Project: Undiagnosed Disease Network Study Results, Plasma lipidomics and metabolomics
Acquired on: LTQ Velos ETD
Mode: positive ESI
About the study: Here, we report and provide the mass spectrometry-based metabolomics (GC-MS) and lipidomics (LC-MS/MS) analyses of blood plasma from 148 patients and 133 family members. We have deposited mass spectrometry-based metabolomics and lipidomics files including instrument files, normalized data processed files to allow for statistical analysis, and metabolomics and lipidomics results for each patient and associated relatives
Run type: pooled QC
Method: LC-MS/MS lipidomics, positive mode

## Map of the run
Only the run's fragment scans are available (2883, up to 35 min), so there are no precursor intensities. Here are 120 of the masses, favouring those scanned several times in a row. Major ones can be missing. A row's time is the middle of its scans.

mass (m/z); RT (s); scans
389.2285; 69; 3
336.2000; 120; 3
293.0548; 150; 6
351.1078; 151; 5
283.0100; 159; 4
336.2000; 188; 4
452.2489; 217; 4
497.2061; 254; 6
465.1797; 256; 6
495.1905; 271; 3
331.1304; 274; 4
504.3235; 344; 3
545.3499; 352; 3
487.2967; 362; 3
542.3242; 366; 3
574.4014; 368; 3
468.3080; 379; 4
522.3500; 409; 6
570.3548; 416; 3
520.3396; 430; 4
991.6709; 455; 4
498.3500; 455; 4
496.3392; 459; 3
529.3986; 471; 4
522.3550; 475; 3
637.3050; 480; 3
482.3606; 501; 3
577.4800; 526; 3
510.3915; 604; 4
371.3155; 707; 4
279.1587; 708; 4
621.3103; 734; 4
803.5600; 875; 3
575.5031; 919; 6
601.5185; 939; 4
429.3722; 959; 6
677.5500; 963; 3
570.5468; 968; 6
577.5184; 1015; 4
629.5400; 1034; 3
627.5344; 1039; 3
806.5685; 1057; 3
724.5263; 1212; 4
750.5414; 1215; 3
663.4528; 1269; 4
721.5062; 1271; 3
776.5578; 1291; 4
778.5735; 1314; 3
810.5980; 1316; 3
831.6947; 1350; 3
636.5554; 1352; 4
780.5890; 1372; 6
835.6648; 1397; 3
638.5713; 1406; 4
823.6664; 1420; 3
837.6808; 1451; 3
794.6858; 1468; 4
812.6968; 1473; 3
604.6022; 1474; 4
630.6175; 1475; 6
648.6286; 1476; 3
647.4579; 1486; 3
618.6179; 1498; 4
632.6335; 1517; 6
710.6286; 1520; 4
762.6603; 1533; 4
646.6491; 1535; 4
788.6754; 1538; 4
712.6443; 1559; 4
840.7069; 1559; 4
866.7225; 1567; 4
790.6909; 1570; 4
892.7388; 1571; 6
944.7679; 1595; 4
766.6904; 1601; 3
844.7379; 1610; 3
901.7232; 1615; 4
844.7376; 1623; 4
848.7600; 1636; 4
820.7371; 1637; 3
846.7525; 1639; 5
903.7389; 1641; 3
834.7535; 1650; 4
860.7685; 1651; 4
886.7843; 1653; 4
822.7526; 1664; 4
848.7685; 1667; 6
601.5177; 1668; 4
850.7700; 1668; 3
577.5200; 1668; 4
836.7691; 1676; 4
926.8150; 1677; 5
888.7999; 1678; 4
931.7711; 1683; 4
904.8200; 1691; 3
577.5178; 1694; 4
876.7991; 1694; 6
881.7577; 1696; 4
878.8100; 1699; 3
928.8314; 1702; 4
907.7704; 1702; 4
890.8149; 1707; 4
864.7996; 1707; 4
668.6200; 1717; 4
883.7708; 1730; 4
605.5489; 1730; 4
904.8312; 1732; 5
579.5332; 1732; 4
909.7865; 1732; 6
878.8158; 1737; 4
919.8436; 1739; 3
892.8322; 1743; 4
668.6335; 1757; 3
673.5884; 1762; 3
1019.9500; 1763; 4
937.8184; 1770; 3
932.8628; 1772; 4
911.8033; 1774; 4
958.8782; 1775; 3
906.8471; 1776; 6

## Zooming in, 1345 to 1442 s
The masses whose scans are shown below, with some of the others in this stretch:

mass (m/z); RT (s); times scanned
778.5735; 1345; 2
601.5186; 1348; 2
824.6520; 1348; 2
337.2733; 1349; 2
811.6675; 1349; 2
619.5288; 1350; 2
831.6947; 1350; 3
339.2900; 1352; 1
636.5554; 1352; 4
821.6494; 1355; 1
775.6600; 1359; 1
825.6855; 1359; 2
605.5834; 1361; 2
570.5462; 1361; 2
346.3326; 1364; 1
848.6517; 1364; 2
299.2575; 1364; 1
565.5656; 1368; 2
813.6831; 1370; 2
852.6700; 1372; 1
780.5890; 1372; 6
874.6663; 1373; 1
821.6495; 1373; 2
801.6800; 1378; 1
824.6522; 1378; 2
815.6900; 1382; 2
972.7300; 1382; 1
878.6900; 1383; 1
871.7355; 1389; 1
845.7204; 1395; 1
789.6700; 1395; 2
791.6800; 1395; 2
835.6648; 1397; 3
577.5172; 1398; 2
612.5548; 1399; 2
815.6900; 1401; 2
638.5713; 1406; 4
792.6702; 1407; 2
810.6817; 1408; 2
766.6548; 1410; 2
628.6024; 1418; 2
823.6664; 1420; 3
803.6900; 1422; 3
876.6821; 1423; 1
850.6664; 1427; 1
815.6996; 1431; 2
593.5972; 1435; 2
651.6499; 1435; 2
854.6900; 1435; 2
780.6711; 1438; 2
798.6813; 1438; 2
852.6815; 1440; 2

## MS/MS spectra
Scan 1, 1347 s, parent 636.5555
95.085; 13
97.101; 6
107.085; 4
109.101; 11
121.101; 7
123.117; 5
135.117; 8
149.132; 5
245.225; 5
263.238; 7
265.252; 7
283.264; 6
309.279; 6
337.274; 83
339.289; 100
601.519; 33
diacylglycerol; DG 18:1_18:2; C39H70O5; [M+NH4]+.
Fragment ions: 95.085 C7H11+ | 97.101 C7H13+ | 107.085 C8H11+ | 109.101 C8H13+ | 121.101 C9H13+ | 123.117 C9H15+ | 135.117 C10H15+ | 149.132 C11H17+ | 263.238 C18H31O+ | 265.252 C18H33O+ | 283.264 C18H35O2+ | 309.279 C20H37O2+ | 337.274 C21H37O3+ | 339.289 C21H39O3+ | 601.519 C39H69O4+ loss of H2O + NH3

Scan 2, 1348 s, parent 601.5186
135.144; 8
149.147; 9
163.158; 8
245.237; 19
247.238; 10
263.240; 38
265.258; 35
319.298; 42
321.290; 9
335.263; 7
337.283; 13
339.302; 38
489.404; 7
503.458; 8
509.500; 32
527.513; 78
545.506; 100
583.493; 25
Appears at about the same time as scan 1, and the two masses fit one molecule, C39H70O5, as [M+NH4]+ there and [M+H-H2O]+ here. That would make the ion C39H69O4+.

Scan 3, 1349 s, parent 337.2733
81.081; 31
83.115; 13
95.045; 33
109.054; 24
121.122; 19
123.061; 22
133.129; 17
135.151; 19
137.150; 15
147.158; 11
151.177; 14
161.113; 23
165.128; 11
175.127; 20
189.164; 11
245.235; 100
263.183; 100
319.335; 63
Best ion formula, uncertain: C21H37O3+. Much of the strong signal is not assigned to this ion.

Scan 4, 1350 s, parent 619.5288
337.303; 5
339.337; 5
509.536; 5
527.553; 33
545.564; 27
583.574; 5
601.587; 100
Appears at about the same time as scan 1, and the two masses fit one molecule, C39H70O5, as [M+NH4]+ there and [M+H]+ here. That would make the ion C39H71O5+.

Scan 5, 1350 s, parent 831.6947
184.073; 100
Probably SM 42:1;O3, C47H95N2O7P, as [M+H]+. (p = 0.73).
Fragment ions: 184.073 C5H15NO4P+

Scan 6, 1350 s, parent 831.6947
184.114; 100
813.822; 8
Best ion formula, uncertain: C47H96N2O7P+. A better scan would help confirm this.

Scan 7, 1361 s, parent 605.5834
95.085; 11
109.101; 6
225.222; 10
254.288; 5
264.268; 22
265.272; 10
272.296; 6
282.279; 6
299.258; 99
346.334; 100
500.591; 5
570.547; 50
Likely inorganic or metal-containing ion. A better scan would help confirm this. (p = 0.78)

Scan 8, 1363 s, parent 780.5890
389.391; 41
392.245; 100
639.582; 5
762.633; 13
Best ion formula, uncertain: C45H83NO7P+.

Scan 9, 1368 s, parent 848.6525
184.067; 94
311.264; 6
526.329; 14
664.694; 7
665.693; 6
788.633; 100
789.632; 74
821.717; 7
Best ion formula, uncertain: C50H91NO7P+. A better scan would help confirm this.

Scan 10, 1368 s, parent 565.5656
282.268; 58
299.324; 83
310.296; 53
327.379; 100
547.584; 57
Ion formula C36H73N2O2+; adduct and structure open. A better scan would help confirm this. Much of the strong signal is not assigned to this ion.

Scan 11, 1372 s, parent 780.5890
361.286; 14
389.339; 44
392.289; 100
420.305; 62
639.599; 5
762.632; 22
Best ion formula, uncertain: C45H83NO7P+. A better scan would help confirm this.

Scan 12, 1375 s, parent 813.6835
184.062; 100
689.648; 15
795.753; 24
Best ion formula, uncertain: C47H94N2O6P+. A better scan would help confirm this.

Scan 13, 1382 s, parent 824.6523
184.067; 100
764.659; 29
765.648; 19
Best ion formula, uncertain: C48H91NO7P+. A better scan would help confirm this. Much of the strong signal is not assigned to this ion.

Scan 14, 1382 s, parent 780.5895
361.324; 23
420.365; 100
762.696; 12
Best ion formula, uncertain: C45H83NO7P+. A better scan would help confirm this.

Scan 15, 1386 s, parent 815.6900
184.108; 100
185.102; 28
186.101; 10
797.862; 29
Best ion formula, uncertain: C47H94N2O6P+. The selected precursor is its M+2 isotope peak.

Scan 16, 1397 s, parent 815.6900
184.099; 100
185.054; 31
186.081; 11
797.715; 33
A weak lead: SM 42:2;O2, C47H93N2O6P, [M+H]+. The selected precursor is its M+2 isotope peak. (p = 0.54)

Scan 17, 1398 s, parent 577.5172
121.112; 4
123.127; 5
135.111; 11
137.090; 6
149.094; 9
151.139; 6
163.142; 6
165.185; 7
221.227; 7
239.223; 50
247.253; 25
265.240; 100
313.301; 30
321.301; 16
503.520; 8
Ion formula C37H69O4+; adduct and structure open. A better scan would help confirm this. Much of the strong signal is not assigned to this ion.

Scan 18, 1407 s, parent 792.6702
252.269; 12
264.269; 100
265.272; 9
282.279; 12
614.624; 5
Probably HexCer 42:2;O2, C48H91NO8, as [M+H-H2O]+. (p = 0.82).
Fragment ions: 252.269 C17H34N+ | 264.269 C18H34N+ | 282.279 C18H36NO+ | 614.624 C42H80NO+ loss of C6H10O6

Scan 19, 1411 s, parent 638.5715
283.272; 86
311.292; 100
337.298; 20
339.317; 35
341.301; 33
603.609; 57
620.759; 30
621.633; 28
Best ion formula, uncertain: C39H76NO5+. Much of the strong signal is not assigned to this ion.

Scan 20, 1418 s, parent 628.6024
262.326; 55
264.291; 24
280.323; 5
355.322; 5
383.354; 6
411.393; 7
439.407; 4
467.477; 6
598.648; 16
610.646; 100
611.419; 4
Ion formula C42H78NO2+; adduct and structure open. A better scan would help confirm this. Much of the strong signal is not assigned to this ion.

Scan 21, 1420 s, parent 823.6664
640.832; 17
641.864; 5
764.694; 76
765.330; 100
Ion formula C46H93N2NaO6P+; adduct and structure open. A better scan would help confirm this. Much of the strong signal is not assigned to this ion.

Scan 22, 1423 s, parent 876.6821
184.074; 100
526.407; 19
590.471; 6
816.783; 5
Level 3: PC O-44:6 | C52H94NO7P | [M+H]+. Sum composition; the individual chains are not resolved.
Fragment ions: 590.471 C36H65NO3P+

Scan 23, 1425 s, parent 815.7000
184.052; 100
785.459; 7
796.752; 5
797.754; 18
Ion formula C47H96N2O6P+; adduct and structure open. A better scan would help confirm this. (p = 0.95)

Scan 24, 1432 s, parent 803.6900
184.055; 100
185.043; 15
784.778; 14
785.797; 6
Best ion formula, uncertain: C46H94N2O6P+. The selected precursor is its M+2 isotope peak.

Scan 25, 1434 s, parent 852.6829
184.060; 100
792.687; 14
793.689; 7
Best ion formula, uncertain: C50H95NO7P+. A better scan would help confirm this. (p = 0.71).
Fragment ions: 184.060 C8H10NO4+

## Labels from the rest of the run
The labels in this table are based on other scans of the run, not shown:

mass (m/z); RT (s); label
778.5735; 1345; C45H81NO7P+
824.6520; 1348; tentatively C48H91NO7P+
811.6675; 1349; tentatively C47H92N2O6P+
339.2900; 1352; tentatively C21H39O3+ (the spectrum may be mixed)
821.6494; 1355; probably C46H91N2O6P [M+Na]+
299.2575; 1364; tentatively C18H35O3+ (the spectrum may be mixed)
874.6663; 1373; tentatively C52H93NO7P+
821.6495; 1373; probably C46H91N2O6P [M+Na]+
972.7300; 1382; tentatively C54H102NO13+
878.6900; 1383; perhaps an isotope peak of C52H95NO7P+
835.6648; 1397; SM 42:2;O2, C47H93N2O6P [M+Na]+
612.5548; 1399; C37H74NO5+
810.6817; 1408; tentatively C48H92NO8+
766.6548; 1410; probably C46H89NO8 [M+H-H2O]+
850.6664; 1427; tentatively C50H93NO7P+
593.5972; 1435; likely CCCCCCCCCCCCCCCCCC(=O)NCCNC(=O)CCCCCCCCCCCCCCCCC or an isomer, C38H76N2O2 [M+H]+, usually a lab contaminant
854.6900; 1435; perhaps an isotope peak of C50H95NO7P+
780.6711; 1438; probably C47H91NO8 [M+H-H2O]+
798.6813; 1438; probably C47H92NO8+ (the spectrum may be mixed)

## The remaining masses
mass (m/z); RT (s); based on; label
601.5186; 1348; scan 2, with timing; probably [M+H-H2O]+ of the molecule that gives 636.5554 (DG 18:1_18:2)
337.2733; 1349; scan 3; tentatively C21H37O3+ (the spectrum may be mixed)
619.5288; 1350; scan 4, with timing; probably [M+H]+ of the molecule that gives 636.5554 (DG 18:1_18:2)
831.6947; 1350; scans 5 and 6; likely SM 42:1;O3, C47H95N2O7P [M+H]+
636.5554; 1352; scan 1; DG 18:1_18:2, C39H70O5 [M+NH4]+
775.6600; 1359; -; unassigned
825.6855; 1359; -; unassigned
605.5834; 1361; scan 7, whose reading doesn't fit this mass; unassigned
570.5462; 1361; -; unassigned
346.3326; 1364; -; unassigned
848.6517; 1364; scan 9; tentatively C50H91NO7P+
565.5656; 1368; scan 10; probably C36H73N2O2+ (the spectrum may be mixed)
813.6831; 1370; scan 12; tentatively C47H94N2O6P+
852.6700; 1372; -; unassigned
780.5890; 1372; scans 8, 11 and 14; tentatively C45H83NO7P+
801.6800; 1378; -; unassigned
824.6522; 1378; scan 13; tentatively C48H91NO7P+ (the spectrum may be mixed)
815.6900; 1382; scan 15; perhaps an isotope peak of C47H94N2O6P+
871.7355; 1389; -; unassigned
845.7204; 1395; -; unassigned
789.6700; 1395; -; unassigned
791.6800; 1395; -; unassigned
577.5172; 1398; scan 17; probably C37H69O4+ (the spectrum may be mixed)
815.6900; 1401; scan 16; perhaps an isotope peak of C47H94N2O6P+
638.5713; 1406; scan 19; tentatively C39H76NO5+ (the spectrum may be mixed)
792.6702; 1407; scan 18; likely HexCer 42:2;O2, C48H91NO8 [M+H-H2O]+
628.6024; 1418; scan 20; probably C42H78NO2+ (the spectrum may be mixed)
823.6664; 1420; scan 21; probably C46H93N2NaO6P+ (the spectrum may be mixed)
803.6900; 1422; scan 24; perhaps an isotope peak of C46H94N2O6P+
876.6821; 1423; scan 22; PC O-44:6, C52H94NO7P [M+H]+
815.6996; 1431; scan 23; probably C47H96N2O6P+
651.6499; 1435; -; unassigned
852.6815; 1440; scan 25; tentatively C50H95NO7P+

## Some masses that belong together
- At 1352 s, 3 masses probably come from one molecule, DG 18:1_18:2 (C39H70O5): 636.5554 [M+NH4]+, 619.5288 [M+H]+ and 601.5186 [M+H-H2O]+.